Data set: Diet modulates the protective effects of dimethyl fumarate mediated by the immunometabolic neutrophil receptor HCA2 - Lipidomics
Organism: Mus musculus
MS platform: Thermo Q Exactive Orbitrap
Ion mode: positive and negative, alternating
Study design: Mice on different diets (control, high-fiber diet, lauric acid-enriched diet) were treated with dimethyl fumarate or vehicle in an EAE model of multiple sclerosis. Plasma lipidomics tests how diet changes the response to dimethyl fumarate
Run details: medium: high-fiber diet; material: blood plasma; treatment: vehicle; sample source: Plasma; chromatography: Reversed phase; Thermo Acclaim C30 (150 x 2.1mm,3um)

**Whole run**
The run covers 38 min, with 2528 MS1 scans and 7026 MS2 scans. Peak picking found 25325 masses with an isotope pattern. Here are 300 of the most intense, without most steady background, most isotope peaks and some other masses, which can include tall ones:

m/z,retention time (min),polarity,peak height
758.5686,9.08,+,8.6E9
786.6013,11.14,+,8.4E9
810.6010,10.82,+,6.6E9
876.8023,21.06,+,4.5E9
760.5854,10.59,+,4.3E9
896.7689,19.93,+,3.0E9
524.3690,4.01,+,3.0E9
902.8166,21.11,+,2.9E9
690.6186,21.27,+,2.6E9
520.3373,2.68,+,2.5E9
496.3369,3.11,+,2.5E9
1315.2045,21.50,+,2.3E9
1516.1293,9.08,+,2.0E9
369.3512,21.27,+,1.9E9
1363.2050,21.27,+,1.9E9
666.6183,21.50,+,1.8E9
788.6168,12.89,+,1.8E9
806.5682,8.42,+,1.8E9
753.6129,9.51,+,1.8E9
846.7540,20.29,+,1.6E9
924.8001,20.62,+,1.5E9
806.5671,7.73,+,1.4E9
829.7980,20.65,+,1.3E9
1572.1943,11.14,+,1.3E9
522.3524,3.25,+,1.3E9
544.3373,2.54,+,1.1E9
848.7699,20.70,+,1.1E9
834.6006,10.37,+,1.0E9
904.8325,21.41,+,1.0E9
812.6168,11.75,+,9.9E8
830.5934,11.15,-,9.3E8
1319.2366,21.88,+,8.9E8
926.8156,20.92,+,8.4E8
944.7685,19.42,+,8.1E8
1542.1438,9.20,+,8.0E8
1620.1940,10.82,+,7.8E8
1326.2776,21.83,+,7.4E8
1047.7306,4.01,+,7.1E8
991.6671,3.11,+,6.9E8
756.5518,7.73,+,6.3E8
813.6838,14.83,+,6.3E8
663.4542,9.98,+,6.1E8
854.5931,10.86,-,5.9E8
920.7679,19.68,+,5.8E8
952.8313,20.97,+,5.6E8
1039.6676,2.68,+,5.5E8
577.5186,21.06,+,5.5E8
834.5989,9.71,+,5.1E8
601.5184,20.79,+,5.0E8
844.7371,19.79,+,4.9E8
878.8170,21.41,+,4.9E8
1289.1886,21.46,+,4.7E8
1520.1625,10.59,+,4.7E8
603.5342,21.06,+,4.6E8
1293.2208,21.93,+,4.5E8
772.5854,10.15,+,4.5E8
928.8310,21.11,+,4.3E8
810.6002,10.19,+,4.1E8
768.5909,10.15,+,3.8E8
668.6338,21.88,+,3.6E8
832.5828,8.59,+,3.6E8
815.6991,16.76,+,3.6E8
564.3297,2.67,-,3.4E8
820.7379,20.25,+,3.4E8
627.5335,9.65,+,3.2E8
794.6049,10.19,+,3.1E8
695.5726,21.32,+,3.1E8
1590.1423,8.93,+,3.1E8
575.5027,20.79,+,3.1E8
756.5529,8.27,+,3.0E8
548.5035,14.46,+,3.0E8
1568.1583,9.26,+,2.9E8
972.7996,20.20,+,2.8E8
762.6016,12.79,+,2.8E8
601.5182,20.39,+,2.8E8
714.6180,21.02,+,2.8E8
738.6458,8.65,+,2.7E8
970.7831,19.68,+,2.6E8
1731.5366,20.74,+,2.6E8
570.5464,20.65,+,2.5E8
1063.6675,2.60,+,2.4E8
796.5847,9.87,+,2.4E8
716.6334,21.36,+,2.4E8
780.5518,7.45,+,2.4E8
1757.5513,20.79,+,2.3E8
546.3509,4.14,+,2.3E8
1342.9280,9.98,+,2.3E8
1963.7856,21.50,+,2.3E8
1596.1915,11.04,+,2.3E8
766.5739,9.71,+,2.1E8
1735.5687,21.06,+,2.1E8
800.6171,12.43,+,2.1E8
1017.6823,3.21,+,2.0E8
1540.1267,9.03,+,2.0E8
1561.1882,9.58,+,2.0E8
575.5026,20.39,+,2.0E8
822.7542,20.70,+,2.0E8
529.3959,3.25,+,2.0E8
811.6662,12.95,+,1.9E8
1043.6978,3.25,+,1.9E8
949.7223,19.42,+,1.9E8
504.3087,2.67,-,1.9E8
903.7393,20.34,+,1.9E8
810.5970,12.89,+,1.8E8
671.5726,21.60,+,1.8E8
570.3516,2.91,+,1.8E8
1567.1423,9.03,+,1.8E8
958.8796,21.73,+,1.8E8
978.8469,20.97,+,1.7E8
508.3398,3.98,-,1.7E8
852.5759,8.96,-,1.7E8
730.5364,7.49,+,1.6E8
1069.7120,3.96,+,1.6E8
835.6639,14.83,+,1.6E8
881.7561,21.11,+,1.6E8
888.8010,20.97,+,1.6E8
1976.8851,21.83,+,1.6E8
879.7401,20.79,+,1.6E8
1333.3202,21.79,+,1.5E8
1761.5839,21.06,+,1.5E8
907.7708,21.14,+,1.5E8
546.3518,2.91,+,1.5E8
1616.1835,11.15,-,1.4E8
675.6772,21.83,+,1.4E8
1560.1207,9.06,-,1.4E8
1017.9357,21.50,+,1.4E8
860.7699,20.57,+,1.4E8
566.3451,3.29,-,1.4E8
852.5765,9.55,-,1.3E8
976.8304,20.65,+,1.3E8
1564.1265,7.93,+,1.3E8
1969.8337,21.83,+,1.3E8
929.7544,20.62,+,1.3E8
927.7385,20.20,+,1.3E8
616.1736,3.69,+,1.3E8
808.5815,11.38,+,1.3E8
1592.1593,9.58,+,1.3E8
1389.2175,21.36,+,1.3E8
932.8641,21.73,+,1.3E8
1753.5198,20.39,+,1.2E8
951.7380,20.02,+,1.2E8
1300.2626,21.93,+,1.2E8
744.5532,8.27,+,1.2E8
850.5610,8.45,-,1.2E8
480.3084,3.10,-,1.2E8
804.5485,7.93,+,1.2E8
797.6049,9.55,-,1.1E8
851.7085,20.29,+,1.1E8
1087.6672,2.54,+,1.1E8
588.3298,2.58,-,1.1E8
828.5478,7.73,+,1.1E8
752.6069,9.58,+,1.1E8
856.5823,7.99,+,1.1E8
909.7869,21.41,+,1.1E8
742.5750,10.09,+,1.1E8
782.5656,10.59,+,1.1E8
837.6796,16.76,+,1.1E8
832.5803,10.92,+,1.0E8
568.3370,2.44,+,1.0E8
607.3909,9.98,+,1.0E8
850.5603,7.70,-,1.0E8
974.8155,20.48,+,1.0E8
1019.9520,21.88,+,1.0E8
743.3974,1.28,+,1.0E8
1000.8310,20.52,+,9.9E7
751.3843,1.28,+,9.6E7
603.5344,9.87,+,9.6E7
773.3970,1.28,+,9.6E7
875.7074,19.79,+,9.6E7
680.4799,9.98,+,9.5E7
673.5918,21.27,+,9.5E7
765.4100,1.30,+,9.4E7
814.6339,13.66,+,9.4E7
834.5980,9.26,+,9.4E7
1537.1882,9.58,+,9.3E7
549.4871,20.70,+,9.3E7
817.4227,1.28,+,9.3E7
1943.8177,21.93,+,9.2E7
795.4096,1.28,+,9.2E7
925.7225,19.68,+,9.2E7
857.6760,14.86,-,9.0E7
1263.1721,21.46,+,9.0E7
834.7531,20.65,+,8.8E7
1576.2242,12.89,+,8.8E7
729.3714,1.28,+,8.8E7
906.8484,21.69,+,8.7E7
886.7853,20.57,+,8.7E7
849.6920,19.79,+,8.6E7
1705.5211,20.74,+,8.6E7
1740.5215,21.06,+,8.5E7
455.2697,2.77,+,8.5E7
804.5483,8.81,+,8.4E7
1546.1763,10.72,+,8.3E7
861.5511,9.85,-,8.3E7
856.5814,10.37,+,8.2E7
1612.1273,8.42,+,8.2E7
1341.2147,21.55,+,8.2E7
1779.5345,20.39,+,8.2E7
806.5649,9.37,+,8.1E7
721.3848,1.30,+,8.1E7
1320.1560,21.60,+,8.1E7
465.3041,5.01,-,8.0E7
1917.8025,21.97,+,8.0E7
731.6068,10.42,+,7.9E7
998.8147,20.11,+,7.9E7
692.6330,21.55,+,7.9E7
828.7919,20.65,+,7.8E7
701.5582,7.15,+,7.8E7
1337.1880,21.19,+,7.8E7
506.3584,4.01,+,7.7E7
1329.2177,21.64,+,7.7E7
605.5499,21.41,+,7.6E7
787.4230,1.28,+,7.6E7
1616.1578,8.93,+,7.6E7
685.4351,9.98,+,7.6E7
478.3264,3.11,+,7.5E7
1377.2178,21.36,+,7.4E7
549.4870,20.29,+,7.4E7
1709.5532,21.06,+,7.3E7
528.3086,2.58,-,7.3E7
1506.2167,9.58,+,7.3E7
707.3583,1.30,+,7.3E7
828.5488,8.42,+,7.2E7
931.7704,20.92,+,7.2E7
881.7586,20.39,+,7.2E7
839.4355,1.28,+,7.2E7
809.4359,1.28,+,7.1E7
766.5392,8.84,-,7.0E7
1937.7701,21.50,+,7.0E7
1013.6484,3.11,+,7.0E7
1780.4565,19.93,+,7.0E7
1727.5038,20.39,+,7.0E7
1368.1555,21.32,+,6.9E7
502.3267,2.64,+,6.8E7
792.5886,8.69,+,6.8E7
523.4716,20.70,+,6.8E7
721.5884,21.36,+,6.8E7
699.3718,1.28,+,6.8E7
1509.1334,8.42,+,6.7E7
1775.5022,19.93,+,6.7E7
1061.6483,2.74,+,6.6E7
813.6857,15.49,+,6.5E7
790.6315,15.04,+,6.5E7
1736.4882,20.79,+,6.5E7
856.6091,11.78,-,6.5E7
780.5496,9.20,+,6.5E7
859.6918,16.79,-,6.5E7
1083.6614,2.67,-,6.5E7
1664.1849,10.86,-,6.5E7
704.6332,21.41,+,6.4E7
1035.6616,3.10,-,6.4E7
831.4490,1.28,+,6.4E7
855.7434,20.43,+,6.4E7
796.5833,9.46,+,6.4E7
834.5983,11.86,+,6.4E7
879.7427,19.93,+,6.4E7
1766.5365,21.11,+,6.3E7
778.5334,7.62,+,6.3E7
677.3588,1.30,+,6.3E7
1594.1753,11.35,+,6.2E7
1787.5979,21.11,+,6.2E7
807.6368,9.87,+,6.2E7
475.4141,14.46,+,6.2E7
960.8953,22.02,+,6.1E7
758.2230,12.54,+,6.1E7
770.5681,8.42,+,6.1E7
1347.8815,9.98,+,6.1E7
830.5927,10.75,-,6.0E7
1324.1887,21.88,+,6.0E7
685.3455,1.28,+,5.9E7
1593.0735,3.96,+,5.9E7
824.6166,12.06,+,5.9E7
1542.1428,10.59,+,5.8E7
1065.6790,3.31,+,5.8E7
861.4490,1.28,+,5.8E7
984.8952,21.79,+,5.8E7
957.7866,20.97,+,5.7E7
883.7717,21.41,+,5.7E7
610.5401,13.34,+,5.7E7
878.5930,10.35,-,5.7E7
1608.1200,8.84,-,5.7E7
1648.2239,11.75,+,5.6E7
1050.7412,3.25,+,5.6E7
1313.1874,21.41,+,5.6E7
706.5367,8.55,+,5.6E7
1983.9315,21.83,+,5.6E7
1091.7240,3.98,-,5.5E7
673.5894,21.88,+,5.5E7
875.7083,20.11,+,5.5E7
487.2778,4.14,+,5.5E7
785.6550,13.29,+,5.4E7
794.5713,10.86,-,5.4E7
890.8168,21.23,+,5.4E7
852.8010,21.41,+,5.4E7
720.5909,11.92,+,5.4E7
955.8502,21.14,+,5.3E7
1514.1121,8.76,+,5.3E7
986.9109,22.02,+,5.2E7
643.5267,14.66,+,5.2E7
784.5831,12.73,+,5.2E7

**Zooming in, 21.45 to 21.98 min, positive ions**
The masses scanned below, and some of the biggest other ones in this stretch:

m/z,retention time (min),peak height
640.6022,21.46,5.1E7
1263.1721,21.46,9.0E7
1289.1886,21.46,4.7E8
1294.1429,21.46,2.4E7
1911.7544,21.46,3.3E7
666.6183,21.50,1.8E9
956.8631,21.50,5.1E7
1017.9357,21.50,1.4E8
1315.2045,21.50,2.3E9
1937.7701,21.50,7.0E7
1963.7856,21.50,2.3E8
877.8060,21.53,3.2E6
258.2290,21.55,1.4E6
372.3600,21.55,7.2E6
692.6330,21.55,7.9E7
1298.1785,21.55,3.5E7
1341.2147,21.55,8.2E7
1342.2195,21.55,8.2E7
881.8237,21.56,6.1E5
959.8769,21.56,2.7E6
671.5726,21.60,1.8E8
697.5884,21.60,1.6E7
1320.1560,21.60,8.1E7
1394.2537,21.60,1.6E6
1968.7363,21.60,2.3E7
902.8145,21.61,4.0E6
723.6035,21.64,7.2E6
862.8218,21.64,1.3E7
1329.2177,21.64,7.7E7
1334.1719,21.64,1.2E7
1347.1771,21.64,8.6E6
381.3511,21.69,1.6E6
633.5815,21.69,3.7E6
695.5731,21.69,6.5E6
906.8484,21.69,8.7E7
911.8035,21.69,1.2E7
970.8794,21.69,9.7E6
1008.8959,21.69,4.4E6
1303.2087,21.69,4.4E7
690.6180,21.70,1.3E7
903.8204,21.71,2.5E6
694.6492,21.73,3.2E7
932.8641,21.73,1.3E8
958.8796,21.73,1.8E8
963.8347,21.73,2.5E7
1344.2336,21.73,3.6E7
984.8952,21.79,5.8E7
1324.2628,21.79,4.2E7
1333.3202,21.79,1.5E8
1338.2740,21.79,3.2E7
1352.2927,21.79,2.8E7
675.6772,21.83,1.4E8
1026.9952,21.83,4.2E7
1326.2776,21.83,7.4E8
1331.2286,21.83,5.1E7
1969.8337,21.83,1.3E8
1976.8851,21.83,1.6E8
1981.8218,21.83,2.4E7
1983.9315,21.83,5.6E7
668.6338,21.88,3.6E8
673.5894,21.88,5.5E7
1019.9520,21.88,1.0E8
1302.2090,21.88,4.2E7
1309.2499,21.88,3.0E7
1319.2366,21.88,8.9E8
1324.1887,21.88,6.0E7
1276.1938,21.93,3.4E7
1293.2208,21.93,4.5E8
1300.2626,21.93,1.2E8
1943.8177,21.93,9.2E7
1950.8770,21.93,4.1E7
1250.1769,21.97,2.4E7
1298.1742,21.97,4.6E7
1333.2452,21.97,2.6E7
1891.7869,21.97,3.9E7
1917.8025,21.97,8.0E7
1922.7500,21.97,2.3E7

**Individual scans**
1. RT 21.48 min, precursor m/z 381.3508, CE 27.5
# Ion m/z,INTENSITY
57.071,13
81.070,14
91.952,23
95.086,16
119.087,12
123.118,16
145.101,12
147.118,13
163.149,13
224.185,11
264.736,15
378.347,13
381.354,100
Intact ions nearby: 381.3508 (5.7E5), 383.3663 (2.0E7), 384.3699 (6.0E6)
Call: Ion formula C28H45+; adduct and structure open. This scan alone may not settle the call.
Peak formulas, by exact mass:
- 57.071: C4H9+
- 81.070: C6H9+
- 95.086: C7H11+
- 119.087: C9H11+
- 123.118: C9H15+
- 145.101: C11H13+
- 147.118: C11H15+
- 163.149: C12H19+
- 381.354: C28H45+ precursor

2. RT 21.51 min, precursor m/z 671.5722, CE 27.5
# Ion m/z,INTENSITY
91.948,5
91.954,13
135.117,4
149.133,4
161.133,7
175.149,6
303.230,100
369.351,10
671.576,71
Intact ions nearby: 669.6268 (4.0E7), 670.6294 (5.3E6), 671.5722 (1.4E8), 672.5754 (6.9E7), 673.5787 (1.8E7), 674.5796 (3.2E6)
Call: A weak lead: CE 18:2, C45H76O2, [M+Na]+.
Peak formulas, by exact mass:
- 135.117: C10H15+
- 149.133: C11H17+
- 161.133: C12H17+
- 175.149: C13H19+
- 303.230: C18H32NaO2+
- 671.576: C45H76NaO2+ precursor

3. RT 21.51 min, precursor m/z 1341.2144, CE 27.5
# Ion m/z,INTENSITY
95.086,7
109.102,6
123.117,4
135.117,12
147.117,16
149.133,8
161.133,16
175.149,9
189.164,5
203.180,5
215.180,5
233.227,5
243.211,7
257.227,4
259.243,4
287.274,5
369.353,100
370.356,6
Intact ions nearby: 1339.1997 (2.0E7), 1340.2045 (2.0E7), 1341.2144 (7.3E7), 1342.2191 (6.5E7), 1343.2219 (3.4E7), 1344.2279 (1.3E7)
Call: Low-mass fragments fit 161.133 C12H17+, 149.133 C11H17+, 147.117 C11H15+, 135.117 C10H15+, 109.102 C8H13+, 95.086 C7H11+.

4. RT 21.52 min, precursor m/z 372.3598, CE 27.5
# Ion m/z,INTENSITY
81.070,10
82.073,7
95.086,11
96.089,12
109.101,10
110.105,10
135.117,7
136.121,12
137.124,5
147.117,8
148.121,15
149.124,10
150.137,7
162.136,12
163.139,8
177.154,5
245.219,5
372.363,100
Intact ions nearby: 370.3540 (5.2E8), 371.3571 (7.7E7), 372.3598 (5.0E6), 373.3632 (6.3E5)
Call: Low-mass fragments fit 147.117 C11H15+, 135.117 C10H15+, 109.101 C8H13+, 95.086 C7H11+, 81.070 C6H9+.

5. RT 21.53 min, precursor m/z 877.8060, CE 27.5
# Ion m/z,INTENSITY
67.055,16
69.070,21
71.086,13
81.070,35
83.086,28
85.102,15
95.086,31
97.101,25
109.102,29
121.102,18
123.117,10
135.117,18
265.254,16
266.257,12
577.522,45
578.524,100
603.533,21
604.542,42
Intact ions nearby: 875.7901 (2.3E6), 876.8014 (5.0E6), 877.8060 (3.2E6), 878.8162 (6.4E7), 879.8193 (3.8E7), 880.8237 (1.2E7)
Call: Tentative composition C55H106NO6+.

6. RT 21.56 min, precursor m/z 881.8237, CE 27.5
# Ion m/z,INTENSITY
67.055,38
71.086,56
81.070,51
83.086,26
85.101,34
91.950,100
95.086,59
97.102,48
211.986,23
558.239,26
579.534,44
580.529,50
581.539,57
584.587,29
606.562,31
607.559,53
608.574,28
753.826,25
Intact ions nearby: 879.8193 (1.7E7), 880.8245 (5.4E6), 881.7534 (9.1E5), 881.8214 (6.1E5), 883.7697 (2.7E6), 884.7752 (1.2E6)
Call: Tentative composition C54H109N2O6+. Another ion of the same compound would help confirm this. The spectrum may be mixed.
Peak formulas, by exact mass:
- 67.055: C5H7+
- 71.086: C5H11+
- 81.070: C6H9+
- 83.086: C6H11+
- 85.101: C6H13+
- 95.086: C7H11+
- 97.102: C7H13+
- 579.534: C37H71O4+
- 580.529: C36H70NO4+

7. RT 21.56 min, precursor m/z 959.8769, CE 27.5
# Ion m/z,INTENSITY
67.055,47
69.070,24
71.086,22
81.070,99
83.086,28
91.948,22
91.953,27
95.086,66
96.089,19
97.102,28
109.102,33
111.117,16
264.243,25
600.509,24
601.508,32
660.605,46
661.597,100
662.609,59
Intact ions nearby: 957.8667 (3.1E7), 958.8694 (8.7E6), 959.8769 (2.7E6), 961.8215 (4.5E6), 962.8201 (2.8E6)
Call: Tentatively CCCCCCCCC=CCCCCCCCC(=O)OCCN(CCOC(=O)CCCCCCCC=CCCCCCCCC)CCOC(=O)CCCCCCCC=CCCCCCCCC or a related isomer (C60H111NO6, [M+NH4]+). This scan alone may not settle the call.
Peak formulas, by exact mass:
- 67.055: C5H7+
- 69.070: C5H9+
- 71.086: C5H11+
- 81.070: C6H9+
- 83.086: C6H11+
- 95.086: C7H11+
- 97.102: C7H13+
- 109.102: C8H13+
- 111.117: C8H15+
- 662.609: C42H80NO4+

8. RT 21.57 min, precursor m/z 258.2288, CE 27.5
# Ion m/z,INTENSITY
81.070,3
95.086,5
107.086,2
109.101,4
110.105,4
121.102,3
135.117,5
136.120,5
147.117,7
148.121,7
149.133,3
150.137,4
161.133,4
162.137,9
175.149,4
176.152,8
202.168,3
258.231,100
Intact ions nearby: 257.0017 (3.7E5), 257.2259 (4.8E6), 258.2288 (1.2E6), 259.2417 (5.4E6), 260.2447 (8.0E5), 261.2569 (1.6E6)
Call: Tentative composition C19H29+. The selected precursor is its M+1 isotope peak.

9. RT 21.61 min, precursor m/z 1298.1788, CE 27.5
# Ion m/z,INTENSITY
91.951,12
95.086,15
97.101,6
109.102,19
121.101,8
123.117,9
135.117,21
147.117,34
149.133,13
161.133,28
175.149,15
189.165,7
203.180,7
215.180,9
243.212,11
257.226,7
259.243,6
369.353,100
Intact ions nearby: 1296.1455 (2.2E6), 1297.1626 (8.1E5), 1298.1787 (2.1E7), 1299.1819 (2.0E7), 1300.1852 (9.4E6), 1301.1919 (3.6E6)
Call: Lipid CE 18:2 (C45H76O2, [2M+H]+); chains and positions are not fixed. Another ion of the same compound would help confirm this.
Peak formulas, by exact mass:
- 95.086: C7H11+
- 97.101: C7H13+
- 109.102: C8H13+
- 121.101: C9H13+
- 123.117: C9H15+
- 135.117: C10H15+
- 147.117: C11H15+
- 149.133: C11H17+
- 161.133: C12H17+
- 175.149: C13H19+
- 189.165: C14H21+
- 203.180: C15H23+
- 215.180: C16H23+
- 243.212: C18H27+
- 257.226: C19H29+
- 259.243: C19H31+
- 369.353: C27H45+

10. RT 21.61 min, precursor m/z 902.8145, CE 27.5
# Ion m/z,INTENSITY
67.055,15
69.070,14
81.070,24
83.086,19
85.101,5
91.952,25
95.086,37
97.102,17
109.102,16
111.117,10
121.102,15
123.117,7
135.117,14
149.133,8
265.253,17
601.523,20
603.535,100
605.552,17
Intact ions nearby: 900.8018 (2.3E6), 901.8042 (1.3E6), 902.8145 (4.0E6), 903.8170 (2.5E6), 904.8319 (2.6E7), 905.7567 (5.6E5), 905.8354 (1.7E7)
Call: [M+NH4]+ of TG 54:3, C57H104O6 (rule-based lipid annotation).
Peak formulas, by exact mass:
- 67.055: C5H7+
- 69.070: C5H9+
- 81.070: C6H9+
- 83.086: C6H11+
- 85.101: C6H13+
- 95.086: C7H11+
- 97.102: C7H13+
- 109.102: C8H13+
- 111.117: C8H15+
- 121.102: C9H13+
- 123.117: C9H15+
- 135.117: C10H15+
- 149.133: C11H17+
- 265.253: C18H33O+
- 601.523: C39H69O4+
- 603.535: C39H71O4+
- 605.552: C39H73O4+

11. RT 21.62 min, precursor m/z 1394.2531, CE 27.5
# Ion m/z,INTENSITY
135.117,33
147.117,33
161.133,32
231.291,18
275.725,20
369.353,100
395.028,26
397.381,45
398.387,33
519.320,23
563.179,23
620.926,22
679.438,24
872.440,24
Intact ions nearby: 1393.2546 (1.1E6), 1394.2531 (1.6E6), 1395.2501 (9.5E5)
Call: Low-mass fragments fit 161.133 C12H17+, 147.117 C11H15+, 135.117 C10H15+.

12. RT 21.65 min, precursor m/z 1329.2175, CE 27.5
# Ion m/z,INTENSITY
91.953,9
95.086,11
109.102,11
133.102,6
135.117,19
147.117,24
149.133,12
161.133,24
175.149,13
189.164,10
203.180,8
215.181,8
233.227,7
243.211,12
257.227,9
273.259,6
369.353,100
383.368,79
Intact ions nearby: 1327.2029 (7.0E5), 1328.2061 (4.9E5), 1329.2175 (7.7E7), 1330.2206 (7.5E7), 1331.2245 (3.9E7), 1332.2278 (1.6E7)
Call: Low-mass fragments fit 161.133 C12H17+, 149.133 C11H17+, 147.117 C11H15+, 135.117 C10H15+, 133.102 C10H13+, 109.102 C8H13+, 95.086 C7H11+.

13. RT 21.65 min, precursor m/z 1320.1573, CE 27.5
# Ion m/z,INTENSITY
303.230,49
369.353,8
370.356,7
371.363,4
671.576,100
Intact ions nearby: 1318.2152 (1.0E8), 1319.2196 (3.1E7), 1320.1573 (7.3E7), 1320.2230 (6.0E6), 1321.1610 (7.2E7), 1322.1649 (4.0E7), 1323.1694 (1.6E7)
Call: Comes out with scan 9, and the two masses fit one molecule, C45H76O2, as [2M+H]+ there and [2M+Na]+ here. The ion is then C90H152NaO4+.

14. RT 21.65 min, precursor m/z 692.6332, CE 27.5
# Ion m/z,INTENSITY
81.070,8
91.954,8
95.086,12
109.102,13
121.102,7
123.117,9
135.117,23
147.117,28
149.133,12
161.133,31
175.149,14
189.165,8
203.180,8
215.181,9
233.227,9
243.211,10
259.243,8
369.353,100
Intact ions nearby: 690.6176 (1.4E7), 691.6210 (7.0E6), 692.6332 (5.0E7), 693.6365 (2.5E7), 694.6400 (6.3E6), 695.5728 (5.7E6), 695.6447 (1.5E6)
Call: Lipid: CE 20:3 (C47H78O2, [M+NH4]+).
Peak formulas, by exact mass:
- 81.070: C6H9+
- 95.086: C7H11+
- 109.102: C8H13+
- 121.102: C9H13+
- 123.117: C9H15+
- 135.117: C10H15+
- 147.117: C11H15+
- 149.133: C11H17+
- 161.133: C12H17+
- 175.149: C13H19+
- 189.165: C14H21+
- 203.180: C15H23+
- 215.181: C16H23+
- 233.227: C17H29+
- 243.211: C18H27+
- 259.243: C19H31+
- 369.353: C27H45+

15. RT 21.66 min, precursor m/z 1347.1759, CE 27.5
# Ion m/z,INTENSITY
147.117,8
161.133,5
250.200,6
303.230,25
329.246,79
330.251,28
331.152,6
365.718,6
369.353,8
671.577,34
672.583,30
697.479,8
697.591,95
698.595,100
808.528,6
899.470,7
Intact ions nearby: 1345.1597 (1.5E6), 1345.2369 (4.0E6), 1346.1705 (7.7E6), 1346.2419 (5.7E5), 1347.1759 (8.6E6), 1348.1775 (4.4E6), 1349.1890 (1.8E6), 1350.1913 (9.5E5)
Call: Low-mass fragments fit 161.133 C12H17+, 147.117 C11H15+.

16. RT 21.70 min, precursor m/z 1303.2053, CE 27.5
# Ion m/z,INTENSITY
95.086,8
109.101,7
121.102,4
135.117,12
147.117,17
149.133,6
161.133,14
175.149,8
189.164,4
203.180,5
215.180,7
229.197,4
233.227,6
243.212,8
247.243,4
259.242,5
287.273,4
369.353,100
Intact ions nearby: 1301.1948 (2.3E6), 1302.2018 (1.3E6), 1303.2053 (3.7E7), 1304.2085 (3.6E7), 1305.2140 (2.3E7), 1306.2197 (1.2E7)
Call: Low-mass fragments fit 161.133 C12H17+, 149.133 C11H17+, 147.117 C11H15+, 135.117 C10H15+, 109.101 C8H13+, 95.086 C7H11+.

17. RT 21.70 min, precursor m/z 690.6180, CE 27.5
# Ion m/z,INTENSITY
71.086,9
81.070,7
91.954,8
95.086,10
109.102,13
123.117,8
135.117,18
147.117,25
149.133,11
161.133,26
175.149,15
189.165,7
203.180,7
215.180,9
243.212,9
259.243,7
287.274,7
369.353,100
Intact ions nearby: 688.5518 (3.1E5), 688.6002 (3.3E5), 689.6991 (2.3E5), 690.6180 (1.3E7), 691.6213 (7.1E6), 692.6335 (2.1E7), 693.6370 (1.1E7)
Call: Fragments are those of a cholesteryl ester. Mass fits CE 20:4, C47H76O2, as [M+NH4]+.
Peak formulas, by exact mass:
- 71.086: C5H11+
- 81.070: C6H9+
- 95.086: C7H11+
- 109.102: C8H13+
- 123.117: C9H15+
- 135.117: C10H15+
- 147.117: C11H15+
- 149.133: C11H17+
- 161.133: C12H17+
- 175.149: C13H19+
- 189.165: C14H21+
- 203.180: C15H23+
- 215.180: C16H23+
- 243.212: C18H27+
- 259.243: C19H31+
- 287.274: C21H35+
- 369.353: C27H45+

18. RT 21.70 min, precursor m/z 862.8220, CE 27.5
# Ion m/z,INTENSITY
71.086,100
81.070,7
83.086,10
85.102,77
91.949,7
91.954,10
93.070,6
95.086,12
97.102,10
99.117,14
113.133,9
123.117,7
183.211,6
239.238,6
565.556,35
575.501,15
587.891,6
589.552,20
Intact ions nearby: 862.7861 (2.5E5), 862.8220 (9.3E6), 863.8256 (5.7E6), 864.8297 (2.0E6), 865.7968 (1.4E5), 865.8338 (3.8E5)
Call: Tentative composition C55H108NO5+.
Peak formulas, by exact mass:
- 71.086: C5H11+
- 81.070: C6H9+
- 83.086: C6H11+
- 85.102: C6H13+
- 93.070: C7H9+
- 95.086: C7H11+
- 97.102: C7H13+
- 99.117: C7H15+
- 113.133: C8H17+
- 123.117: C9H15+
- 183.211: C13H27+
- 239.238: C16H31O+
- 565.556: C37H73O3+
- 589.552: C39H73O3+

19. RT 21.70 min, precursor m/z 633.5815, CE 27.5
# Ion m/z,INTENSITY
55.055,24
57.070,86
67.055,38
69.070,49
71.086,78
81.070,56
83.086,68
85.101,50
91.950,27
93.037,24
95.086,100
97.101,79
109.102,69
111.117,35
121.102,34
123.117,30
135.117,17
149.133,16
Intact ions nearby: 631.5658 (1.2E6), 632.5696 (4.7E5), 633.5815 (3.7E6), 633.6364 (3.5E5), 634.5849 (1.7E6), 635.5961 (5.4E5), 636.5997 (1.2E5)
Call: Ion formula C41H77O4+; adduct and structure open. This scan alone may not settle the call.
Peak formulas, by exact mass:
- 55.055: C4H7+
- 57.070: C4H9+
- 67.055: C5H7+
- 69.070: C5H9+
- 71.086: C5H11+
- 81.070: C6H9+
- 83.086: C6H11+
- 85.101: C6H13+
- 95.086: C7H11+
- 97.101: C7H13+
- 109.102: C8H13+
- 111.117: C8H15+
- 121.102: C9H13+
- 123.117: C9H15+
- 135.117: C10H15+
- 149.133: C11H17+

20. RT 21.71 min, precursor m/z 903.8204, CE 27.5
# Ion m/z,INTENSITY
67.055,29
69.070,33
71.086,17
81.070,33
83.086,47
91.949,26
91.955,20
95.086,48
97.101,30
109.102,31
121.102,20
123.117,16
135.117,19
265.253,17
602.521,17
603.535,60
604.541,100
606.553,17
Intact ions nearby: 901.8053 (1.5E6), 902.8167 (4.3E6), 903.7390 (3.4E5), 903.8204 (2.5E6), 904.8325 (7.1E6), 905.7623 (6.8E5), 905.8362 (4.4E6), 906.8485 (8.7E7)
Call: Tentative composition C57H108NO6+.

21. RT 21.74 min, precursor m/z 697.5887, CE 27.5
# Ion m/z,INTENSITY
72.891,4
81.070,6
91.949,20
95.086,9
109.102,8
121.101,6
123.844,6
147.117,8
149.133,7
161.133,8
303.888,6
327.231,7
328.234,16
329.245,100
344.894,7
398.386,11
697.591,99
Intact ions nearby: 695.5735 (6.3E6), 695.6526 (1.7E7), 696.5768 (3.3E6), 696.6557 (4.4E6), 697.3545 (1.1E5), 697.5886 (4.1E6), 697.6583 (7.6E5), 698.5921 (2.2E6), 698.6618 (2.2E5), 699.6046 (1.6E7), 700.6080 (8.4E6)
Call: Elutes with scan 14, and together they fit one molecule, C47H78O2, as [M+NH4]+ there and [M+Na]+ here. A weak lead: CE 20:3, C47H78O2, [M+Na]+.
Peak formulas, by exact mass:
- 81.070: C6H9+
- 95.086: C7H11+
- 109.102: C8H13+
- 121.101: C9H13+
- 147.117: C11H15+
- 149.133: C11H17+
- 161.133: C12H17+
- 329.245: C20H34NaO2+
- 697.591: C47H78NaO2+ precursor

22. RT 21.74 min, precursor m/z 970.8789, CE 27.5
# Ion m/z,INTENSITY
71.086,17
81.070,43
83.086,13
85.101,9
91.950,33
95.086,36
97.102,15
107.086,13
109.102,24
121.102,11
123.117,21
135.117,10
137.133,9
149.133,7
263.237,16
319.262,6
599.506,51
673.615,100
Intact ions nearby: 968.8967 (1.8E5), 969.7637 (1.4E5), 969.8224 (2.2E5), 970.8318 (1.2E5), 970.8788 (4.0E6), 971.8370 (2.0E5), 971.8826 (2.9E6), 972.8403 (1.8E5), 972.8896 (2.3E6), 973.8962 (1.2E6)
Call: Lipid: TG 59:4 (C62H112O6, [M+NH4]+).
Peak formulas, by exact mass:
- 71.086: C5H11+
- 81.070: C6H9+
- 83.086: C6H11+
- 85.101: C6H13+
- 95.086: C7H11+
- 97.102: C7H13+
- 107.086: C8H11+
- 109.102: C8H13+
- 121.102: C9H13+
- 123.117: C9H15+
- 135.117: C10H15+
- 137.133: C10H17+
- 149.133: C11H17+
- 263.237: C18H31O+
- 319.262: C21H35O2+
- 599.506: C39H67O4+
- 673.615: C44H81O4+

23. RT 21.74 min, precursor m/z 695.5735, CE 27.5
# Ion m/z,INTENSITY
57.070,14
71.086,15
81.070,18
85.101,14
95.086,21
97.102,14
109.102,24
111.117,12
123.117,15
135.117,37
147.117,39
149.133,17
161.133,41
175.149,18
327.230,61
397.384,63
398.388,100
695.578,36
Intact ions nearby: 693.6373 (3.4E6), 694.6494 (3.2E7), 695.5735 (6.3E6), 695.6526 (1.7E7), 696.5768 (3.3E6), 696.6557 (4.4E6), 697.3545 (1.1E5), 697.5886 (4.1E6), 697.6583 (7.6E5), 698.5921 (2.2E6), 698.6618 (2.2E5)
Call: C47H76NaO2+; most likely C47H76O2 as [M+Na]+. No structure assigned. The spectrum may be mixed.
Peak formulas, by exact mass:
- 57.070: C4H9+
- 71.086: C5H11+
- 81.070: C6H9+
- 85.101: C6H13+
- 95.086: C7H11+
- 97.102: C7H13+
- 109.102: C8H13+
- 111.117: C8H15+
- 123.117: C9H15+
- 135.117: C10H15+
- 147.117: C11H15+
- 149.133: C11H17+
- 161.133: C12H17+
- 175.149: C13H19+
- 327.230: C20H32NaO2+
- 695.578: C47H76NaO2+ precursor

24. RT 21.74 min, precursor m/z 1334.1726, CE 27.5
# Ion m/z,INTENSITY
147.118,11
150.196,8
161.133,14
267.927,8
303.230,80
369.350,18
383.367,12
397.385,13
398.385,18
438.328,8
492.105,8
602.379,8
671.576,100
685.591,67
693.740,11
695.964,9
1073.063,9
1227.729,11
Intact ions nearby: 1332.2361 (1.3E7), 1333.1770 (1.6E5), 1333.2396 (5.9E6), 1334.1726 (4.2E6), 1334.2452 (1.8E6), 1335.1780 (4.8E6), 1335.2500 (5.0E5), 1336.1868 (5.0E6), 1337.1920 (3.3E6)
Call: Low-mass fragments fit 161.133 C12H17+, 147.118 C11H15+.

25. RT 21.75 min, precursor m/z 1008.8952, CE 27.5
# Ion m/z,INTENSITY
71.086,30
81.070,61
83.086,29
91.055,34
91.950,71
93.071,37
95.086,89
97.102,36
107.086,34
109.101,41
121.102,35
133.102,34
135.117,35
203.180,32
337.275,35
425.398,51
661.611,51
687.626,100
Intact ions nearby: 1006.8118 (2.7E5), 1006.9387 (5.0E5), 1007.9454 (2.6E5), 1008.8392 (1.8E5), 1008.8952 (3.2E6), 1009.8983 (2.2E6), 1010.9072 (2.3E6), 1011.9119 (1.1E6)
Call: C65H118NO6+; most likely C65H114O6 as [M+NH4]+. No structure assigned.
Peak formulas, by exact mass:
- 71.086: C5H11+
- 81.070: C6H9+
- 83.086: C6H11+
- 91.055: C7H7+
- 93.071: C7H9+
- 95.086: C7H11+
- 97.102: C7H13+
- 107.086: C8H11+
- 109.101: C8H13+
- 121.102: C9H13+
- 133.102: C10H13+
- 135.117: C10H15+
- 203.180: C15H23+
- 337.275: C21H37O3+
- 425.398: C27H53O3+
- 661.611: C43H81O4+
- 687.626: C45H83O4+

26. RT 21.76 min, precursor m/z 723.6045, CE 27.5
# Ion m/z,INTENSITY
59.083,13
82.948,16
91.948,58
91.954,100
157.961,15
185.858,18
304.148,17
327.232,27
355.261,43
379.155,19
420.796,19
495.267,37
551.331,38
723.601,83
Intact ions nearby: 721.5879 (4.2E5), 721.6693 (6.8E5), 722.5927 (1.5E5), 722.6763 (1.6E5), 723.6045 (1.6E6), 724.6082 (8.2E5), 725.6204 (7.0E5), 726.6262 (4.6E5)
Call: Tentative composition C49H80NaO2+. Another ion of the same compound would help confirm this. Much of the strong signal is not assigned to this ion.

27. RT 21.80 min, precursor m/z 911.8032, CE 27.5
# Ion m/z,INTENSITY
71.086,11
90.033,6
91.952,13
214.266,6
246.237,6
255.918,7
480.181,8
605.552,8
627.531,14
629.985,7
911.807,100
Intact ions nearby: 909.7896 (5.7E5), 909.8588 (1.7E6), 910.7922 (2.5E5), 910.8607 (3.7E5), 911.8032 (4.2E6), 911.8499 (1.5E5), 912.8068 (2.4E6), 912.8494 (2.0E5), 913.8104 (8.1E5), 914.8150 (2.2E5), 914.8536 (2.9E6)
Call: Tentative composition C59H107O6+. This scan alone may not settle the call.

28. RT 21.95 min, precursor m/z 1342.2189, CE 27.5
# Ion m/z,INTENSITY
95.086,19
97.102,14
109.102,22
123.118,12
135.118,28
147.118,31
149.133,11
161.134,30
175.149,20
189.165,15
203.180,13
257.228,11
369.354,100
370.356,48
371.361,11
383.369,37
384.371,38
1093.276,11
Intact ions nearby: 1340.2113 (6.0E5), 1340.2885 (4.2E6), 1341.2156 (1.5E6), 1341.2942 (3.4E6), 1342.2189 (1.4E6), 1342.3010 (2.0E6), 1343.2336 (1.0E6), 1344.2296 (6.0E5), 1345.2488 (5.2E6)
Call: Low-mass fragments fit 161.134 C12H17+, 149.133 C11H17+, 147.118 C11H15+, 135.118 C10H15+, 123.118 C9H15+, 109.102 C8H13+, 97.102 C7H13+, 95.086 C7H11+. The spectrum may be mixed.

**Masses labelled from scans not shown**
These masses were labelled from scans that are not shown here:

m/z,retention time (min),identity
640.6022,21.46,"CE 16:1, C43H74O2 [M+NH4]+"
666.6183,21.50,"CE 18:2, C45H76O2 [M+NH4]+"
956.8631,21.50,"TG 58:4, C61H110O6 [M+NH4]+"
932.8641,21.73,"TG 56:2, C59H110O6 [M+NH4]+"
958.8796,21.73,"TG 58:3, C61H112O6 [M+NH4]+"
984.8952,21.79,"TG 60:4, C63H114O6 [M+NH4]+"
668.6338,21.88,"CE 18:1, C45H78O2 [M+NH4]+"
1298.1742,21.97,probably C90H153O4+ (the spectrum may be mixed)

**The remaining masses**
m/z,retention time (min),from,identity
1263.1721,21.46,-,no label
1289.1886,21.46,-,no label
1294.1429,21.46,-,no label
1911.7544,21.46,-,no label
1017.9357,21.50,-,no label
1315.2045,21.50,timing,probably [2M+NH4]+ of the molecule that gives 666.6183 (CE 18:2)
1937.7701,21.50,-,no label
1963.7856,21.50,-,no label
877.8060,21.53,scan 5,perhaps an isotope peak of C55H106NO6+
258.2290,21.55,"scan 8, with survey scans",probably an isotope peak of 257.2258
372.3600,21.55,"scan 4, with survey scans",probably an isotope peak of 369.3511
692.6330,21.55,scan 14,"CE 20:3, C47H78O2 [M+NH4]+"
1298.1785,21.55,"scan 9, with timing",probably [2M+H]+ of the molecule that gives 666.6183 (CE 18:2)
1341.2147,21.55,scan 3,no label
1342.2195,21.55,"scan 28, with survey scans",probably an isotope peak of 1341.2147
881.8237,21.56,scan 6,tentatively C54H109N2O6+ (the spectrum may be mixed)
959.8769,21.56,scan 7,"tentatively CCCCCCCCC=CCCCCCCCC(=O)OCCN(CCOC(=O)CCCCCCCC=CCCCCCCCC)CCOC(=O)CCCCCCCC=CCCCCCCCC or an isomer, C60H111NO6 [M+NH4]+"
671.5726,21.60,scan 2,"tentatively CE 18:2, C45H76O2 [M+Na]+"
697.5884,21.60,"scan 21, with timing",probably [M+Na]+ of the molecule that gives 692.6330 (CE 20:3)
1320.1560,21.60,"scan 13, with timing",probably [2M+Na]+ of the molecule that gives 671.5726 (tentatively CE 18:2)
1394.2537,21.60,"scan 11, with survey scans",probably an isotope peak of 1393.2549
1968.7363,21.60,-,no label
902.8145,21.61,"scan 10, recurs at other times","TG 54:3, C57H104O6 [M+NH4]+ (perhaps background, or a peak's tail)"
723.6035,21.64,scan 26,tentatively C49H80NaO2+ (the spectrum may be mixed)
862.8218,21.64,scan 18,tentatively C55H108NO5+
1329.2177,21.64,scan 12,no label
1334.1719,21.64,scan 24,no label
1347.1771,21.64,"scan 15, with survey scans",probably an isotope peak of 1346.1681
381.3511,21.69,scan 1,probably C28H45+
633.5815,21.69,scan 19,probably C41H77O4+
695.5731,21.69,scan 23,probably C47H76O2 [M+Na]+ (the spectrum may be mixed)
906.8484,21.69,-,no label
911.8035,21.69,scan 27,tentatively C59H107O6+
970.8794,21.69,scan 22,"TG 59:4, C62H112O6 [M+NH4]+"
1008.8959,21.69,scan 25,probably C65H114O6 [M+NH4]+
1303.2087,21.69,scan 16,no label
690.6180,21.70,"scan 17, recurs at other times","CE 20:4, C47H76O2 [M+NH4]+ (perhaps background, or a peak's tail)"
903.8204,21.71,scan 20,perhaps an isotope peak of C57H108NO6+
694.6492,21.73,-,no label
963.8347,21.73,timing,probably [M+Na]+ of the molecule that gives 958.8796 (TG 58:3)
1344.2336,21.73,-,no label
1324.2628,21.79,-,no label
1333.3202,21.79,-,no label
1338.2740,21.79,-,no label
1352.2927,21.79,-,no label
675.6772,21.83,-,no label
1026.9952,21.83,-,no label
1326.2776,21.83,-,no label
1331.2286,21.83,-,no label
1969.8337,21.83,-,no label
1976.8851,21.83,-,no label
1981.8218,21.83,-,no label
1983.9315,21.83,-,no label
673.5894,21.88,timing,probably [M+Na]+ of the molecule that gives 668.6338 (CE 18:1)
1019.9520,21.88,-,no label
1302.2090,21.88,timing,probably [2M+H]+ of the molecule that gives 668.6338 (CE 18:1)
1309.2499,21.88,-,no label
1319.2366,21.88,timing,probably [2M+NH4]+ of the molecule that gives 668.6338 (CE 18:1)
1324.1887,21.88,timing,probably [2M+Na]+ of the molecule that gives 668.6338 (CE 18:1)
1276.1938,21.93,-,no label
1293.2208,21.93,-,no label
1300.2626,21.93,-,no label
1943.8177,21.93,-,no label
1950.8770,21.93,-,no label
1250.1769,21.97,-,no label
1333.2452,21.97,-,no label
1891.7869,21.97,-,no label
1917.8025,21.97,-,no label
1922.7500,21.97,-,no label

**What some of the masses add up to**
- At 21.50 min, 3 masses probably come from one molecule, CE 18:2 (C45H76O2): 666.6183 [M+NH4]+, 1298.1785 [2M+H]+ and 1315.2045 [2M+NH4]+.
- At 21.55 min, 2 masses probably come from one molecule, CE 20:3 (C47H78O2): 692.6330 [M+NH4]+ and 697.5884 [M+Na]+.
- At 21.60 min, 2 masses probably come from one molecule, tentatively CE 18:2 (C45H76O2): 671.5726 [M+Na]+ and 1320.1560 [2M+Na]+.
- At 21.73 min, 2 masses probably come from one molecule, TG 58:3 (C61H112O6): 958.8796 [M+NH4]+ and 963.8347 [M+Na]+.
- At 21.88 min, 5 masses probably come from one molecule, CE 18:1 (C45H78O2): 668.6338 [M+NH4]+, 673.5894 [M+Na]+, 1302.2090 [2M+H]+, 1324.1887 [2M+Na]+ and 1319.2366 [2M+NH4]+.